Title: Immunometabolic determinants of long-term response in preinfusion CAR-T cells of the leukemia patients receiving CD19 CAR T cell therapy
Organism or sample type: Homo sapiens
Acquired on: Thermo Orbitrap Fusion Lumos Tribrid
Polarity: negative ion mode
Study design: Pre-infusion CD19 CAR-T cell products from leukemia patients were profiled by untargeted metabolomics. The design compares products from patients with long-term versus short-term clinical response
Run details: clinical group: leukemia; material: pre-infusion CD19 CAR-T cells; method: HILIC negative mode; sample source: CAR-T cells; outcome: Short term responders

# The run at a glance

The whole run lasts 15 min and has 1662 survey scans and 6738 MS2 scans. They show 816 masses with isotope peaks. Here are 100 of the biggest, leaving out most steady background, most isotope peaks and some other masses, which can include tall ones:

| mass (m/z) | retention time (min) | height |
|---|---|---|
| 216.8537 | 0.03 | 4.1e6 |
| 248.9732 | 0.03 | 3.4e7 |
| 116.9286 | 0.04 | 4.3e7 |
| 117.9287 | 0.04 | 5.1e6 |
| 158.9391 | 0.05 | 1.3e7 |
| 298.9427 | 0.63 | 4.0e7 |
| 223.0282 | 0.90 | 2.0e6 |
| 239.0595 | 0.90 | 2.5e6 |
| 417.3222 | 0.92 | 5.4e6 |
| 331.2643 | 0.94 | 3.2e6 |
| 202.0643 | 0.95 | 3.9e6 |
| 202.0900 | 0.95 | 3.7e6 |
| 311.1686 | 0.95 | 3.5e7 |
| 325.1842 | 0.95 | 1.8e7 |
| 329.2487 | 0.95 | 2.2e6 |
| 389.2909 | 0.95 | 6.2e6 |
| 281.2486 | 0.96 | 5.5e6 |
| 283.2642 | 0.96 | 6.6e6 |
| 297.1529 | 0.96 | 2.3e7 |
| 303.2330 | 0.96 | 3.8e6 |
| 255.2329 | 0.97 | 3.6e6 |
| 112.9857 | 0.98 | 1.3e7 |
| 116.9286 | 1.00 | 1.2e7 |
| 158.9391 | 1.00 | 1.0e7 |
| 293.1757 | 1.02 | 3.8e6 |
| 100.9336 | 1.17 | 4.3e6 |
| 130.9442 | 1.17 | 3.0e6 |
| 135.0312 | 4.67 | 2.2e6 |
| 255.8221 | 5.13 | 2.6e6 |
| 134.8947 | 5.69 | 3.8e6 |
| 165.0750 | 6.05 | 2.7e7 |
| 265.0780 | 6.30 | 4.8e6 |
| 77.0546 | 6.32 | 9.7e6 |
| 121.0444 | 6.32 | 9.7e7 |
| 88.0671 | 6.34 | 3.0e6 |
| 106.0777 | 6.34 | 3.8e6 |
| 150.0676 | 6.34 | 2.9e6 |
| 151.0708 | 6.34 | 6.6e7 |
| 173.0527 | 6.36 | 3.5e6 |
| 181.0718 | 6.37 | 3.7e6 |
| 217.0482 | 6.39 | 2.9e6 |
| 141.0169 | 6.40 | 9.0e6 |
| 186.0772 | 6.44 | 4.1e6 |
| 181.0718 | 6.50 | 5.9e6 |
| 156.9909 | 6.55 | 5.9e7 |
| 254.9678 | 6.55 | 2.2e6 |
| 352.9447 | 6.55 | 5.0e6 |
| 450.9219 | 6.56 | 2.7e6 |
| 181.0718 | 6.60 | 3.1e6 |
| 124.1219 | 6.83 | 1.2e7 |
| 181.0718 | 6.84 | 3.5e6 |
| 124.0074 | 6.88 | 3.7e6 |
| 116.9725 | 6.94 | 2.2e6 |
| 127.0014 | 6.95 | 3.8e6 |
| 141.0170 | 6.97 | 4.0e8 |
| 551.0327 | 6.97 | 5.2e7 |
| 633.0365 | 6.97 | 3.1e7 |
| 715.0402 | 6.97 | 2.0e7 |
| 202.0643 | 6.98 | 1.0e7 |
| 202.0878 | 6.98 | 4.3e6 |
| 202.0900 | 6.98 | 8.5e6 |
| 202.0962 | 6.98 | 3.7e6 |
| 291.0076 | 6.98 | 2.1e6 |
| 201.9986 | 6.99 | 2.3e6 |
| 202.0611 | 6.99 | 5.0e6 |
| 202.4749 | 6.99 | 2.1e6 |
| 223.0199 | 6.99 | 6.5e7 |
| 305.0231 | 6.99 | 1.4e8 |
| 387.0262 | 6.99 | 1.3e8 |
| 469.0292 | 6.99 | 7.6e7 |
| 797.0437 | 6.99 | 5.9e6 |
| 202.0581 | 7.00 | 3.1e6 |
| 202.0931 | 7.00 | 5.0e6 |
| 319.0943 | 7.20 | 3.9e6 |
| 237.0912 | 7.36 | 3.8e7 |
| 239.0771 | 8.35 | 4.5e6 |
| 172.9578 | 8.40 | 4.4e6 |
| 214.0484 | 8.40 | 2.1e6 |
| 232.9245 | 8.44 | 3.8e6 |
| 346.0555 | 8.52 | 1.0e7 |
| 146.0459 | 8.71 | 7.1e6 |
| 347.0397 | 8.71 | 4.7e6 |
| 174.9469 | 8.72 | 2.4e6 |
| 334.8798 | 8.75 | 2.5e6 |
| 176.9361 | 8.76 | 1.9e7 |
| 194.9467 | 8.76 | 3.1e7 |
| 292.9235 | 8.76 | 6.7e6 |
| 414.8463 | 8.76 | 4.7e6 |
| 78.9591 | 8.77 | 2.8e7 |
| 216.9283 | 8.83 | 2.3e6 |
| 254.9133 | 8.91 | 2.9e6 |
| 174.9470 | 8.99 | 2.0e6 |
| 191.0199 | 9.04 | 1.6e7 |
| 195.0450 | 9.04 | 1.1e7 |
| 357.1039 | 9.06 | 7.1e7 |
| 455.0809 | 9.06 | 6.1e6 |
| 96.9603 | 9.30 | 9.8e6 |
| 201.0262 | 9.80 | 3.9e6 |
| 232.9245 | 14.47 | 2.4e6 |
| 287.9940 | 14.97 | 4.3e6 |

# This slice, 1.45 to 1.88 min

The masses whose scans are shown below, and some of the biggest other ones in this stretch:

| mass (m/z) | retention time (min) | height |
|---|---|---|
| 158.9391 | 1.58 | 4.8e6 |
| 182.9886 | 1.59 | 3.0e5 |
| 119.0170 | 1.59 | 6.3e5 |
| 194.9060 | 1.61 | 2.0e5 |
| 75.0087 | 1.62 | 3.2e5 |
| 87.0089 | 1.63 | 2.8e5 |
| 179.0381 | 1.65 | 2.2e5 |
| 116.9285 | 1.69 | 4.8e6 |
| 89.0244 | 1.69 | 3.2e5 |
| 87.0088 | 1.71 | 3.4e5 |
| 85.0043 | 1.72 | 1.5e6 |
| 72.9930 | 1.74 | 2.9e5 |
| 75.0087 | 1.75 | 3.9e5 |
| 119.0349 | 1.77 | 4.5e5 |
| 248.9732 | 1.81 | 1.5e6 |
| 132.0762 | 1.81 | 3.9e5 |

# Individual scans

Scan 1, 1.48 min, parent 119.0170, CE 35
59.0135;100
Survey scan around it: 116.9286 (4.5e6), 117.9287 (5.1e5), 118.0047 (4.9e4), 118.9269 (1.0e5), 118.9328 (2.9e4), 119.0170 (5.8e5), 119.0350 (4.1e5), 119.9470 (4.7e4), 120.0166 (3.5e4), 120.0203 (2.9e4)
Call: Likely formula C4H8O2S ([M-H]-, ion C4H7O2S-).
Annotated peaks:
  59.0135 C2H3O2- loss of C2H4S
Chance of each structure for C4H8O2S [M-H]-:
  3-(Methylthio)propionic acid, CSCCC(=O)O, p=0.21
  2-sulfanylethyl acetate, CC(=O)OCCS, p=0.03
  none of these, p=0.76

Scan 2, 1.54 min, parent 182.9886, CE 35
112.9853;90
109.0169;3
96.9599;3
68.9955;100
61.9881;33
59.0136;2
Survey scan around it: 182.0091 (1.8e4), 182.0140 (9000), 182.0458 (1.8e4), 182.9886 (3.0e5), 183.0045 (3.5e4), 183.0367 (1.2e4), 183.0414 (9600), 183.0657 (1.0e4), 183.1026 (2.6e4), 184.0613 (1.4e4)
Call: Composition C3HF6O2-; not identified further. Class: Organooxygen compounds.
Annotated peaks:
  68.9955 CF3- loss of C2HF3O2
  112.9853 C2F3O2- loss of CHF3

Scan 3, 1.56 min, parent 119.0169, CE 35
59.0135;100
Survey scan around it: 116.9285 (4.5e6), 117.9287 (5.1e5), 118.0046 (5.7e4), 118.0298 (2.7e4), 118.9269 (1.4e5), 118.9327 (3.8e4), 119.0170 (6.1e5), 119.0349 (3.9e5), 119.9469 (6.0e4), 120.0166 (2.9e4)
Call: Likely formula C4H8O2S ([M-H]-, ion C4H7O2S-). The spectrum may be mixed.
Annotated peaks:
  59.0135 C2H3O2- loss of C2H4S
Chance of each structure for C4H8O2S [M-H]-:
  3-(Methylthio)propionic acid, CSCCC(=O)O, p=0.21
  2-sulfanylethyl acetate, CC(=O)OCCS, p=0.03
  none of these, p=0.76

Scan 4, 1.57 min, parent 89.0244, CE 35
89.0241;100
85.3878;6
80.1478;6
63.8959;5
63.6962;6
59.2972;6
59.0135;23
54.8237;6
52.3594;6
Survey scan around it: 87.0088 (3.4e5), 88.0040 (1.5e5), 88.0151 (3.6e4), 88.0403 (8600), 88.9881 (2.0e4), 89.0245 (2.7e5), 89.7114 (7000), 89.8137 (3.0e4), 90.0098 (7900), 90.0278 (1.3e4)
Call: Composition C3H5O3-; not identified further. A better scan would help confirm this.

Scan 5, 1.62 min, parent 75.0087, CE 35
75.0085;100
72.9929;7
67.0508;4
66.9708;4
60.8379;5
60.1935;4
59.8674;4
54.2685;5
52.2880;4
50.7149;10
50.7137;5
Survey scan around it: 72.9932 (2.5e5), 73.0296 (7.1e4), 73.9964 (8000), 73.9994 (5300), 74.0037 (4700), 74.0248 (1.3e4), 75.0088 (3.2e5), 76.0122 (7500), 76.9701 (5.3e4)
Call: Likely formula C2H4O3 ([M-H]-, ion C2H3O3-).

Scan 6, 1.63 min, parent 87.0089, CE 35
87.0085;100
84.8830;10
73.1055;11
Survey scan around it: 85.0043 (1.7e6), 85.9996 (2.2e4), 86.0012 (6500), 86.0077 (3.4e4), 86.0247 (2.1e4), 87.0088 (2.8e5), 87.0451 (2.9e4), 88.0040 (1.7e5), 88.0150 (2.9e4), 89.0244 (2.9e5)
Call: Ion formula probably C3H3O3-. A better scan would help confirm this.

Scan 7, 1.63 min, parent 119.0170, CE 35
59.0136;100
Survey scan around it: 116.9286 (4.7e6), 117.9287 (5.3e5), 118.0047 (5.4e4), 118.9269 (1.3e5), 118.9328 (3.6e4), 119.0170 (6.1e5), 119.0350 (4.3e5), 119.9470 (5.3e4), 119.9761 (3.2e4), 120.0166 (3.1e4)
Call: Likely formula C4H8O2S ([M-H]-, ion C4H7O2S-). The spectrum may be mixed.
Annotated peaks:
  59.0136 C2H3O2- loss of C2H4S
Chance of each structure for C4H8O2S [M-H]-:
  3-(Methylthio)propionic acid, CSCCC(=O)O, p=0.21
  2-sulfanylethyl acetate, CC(=O)OCCS, p=0.03
  none of these, p=0.76

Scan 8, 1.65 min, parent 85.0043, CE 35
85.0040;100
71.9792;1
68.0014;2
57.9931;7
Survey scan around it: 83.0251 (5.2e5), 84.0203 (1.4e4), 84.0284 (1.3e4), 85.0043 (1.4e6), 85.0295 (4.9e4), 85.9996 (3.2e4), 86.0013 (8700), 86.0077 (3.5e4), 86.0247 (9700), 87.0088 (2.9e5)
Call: Likely formula C2H2N2O2 ([M-H]-, ion C2HN2O2-).
Annotated peaks:
  57.9931 CNO2- loss of HCN
  68.0014 C2N2O-•
  85.0040 C2HN2O2- (precursor)

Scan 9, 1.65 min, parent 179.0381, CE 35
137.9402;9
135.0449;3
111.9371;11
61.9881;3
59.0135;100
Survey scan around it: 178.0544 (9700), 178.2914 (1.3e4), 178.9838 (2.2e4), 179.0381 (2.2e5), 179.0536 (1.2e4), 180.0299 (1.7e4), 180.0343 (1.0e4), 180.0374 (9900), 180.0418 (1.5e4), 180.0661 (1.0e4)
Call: Ion formula probably C6H11O4S-.
Annotated peaks:
  59.0135 C2H3O2- loss of C4H8O2S

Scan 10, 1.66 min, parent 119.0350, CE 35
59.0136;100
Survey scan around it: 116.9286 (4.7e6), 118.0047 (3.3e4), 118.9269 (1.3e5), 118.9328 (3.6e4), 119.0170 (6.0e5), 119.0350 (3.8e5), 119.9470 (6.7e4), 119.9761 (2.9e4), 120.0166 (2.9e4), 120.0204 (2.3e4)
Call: Composition C4H7O4-; not identified further. The spectrum may be mixed.
Annotated peaks:
  59.0136 C2H3O2- loss of C2H4O2

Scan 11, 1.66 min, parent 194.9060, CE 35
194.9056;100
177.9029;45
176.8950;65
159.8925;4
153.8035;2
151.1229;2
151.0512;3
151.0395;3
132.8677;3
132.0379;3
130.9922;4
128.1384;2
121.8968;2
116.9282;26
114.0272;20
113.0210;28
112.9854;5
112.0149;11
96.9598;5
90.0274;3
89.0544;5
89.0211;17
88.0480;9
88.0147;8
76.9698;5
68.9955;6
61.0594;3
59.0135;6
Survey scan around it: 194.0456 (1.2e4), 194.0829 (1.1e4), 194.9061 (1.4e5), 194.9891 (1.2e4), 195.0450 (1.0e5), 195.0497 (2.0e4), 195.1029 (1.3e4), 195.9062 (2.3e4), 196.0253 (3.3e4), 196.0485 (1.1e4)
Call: Reads as metal adduct ion. The spectrum may be mixed.

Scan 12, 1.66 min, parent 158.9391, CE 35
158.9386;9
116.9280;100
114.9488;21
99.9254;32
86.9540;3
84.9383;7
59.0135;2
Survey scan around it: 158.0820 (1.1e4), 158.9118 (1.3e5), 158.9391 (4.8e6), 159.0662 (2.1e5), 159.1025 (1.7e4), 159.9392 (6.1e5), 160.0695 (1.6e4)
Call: Reads as inorganic or metal-containing ion.

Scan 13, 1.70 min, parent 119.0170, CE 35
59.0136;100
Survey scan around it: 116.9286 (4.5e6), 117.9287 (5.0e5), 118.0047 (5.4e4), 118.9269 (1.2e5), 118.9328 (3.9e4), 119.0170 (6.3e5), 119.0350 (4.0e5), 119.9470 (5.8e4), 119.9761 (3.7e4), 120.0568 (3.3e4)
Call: Likely formula C4H8O2S ([M-H]-, ion C4H7O2S-).
Annotated peaks:
  59.0136 C2H3O2- loss of C2H4S
Chance of each structure for C4H8O2S [M-H]-:
  3-(Methylthio)propionic acid, CSCCC(=O)O, p=0.21
  2-sulfanylethyl acetate, CC(=O)OCCS, p=0.03
  none of these, p=0.76

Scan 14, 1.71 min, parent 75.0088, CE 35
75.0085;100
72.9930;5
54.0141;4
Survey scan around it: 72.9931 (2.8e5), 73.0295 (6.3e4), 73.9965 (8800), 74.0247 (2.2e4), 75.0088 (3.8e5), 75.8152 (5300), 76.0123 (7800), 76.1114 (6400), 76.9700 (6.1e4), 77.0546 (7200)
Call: Composition C2H3O3-; not identified further. A better scan would help confirm this.

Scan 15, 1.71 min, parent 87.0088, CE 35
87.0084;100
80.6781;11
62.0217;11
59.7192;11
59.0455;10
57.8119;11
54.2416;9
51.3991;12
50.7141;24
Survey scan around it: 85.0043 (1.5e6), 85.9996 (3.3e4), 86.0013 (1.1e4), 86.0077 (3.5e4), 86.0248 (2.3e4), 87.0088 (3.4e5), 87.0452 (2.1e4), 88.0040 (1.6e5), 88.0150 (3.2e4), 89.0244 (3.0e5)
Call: Composition C3H3O3-; not identified further. A better scan would help confirm this.

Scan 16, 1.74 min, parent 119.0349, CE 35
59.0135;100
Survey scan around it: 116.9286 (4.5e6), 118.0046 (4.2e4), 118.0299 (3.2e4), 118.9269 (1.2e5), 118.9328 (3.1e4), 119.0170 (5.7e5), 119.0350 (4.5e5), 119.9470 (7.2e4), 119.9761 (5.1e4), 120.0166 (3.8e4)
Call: Composition C4H7O4-; not identified further. The spectrum may be mixed.
Annotated peaks:
  59.0135 C2H3O2- loss of C2H4O2

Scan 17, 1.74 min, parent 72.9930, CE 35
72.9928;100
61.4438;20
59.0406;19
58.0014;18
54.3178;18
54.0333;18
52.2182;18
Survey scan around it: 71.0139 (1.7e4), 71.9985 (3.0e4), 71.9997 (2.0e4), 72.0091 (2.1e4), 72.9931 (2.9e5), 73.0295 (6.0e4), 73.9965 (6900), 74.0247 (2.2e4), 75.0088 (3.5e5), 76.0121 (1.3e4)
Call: Composition C2HO3-; not identified further. Possibly formed in the source.

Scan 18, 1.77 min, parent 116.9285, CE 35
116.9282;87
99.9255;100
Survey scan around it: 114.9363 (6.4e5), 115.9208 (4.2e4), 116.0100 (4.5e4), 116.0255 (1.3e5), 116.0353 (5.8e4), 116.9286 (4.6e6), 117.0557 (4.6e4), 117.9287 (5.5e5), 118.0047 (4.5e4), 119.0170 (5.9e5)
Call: Reads as inorganic or metal-containing ion. A better scan would help confirm this.

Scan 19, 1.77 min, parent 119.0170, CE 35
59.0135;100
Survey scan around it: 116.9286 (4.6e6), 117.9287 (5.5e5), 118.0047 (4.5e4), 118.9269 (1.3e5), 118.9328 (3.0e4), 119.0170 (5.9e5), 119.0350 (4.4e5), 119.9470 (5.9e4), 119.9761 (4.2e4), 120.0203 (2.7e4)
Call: Likely formula C4H8O2S ([M-H]-, ion C4H7O2S-). The spectrum may be mixed.
Annotated peaks:
  59.0135 C2H3O2- loss of C2H4S
Chance of each structure for C4H8O2S [M-H]-:
  3-(Methylthio)propionic acid, CSCCC(=O)O, p=0.21
  2-sulfanylethyl acetate, CC(=O)OCCS, p=0.03
  none of these, p=0.76

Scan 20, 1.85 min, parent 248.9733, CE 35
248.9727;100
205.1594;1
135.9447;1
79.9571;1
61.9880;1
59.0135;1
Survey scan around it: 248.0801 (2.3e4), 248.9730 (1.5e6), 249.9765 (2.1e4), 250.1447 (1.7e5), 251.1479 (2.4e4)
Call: Reads as inorganic or metal-containing ion. A better scan would help confirm this.

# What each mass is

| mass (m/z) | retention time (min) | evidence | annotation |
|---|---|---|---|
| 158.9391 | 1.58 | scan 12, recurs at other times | probably an inorganic or metal-containing ion (perhaps background, or a peak's tail) |
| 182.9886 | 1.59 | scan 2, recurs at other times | C3HF6O2- (perhaps background, or a peak's tail) |
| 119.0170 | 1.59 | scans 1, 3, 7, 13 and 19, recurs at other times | probably C4H8O2S [M-H]- (perhaps background, or a peak's tail) |
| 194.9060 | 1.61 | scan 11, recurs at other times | probably a metal adduct ion (perhaps background, or a peak's tail) |
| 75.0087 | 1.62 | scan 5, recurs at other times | probably C2H4O3 [M-H]- (perhaps background, or a peak's tail) |
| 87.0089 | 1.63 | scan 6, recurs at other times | tentatively C3H3O3- (perhaps background, or a peak's tail) |
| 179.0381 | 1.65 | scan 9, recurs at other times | tentatively C6H11O4S- (perhaps background, or a peak's tail) |
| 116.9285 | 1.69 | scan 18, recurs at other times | probably an inorganic or metal-containing ion (perhaps background, or a peak's tail) |
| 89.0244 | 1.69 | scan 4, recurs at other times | probably C3H5O3- (perhaps background, or a peak's tail) |
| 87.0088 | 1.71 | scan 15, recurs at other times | probably C3H3O3- (perhaps background, or a peak's tail) |
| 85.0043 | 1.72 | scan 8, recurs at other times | probably C2H2N2O2 [M-H]- (perhaps background, or a peak's tail) |
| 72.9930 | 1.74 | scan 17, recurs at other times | probably C2HO3- (perhaps background, or a peak's tail) |
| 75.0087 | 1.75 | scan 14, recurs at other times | probably C2H3O3- (perhaps background, or a peak's tail) |
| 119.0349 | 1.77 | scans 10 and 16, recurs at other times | C4H7O4- (the spectrum may be mixed) (perhaps background, or a peak's tail) |
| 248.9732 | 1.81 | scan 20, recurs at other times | probably an inorganic or metal-containing ion (perhaps background, or a peak's tail) |
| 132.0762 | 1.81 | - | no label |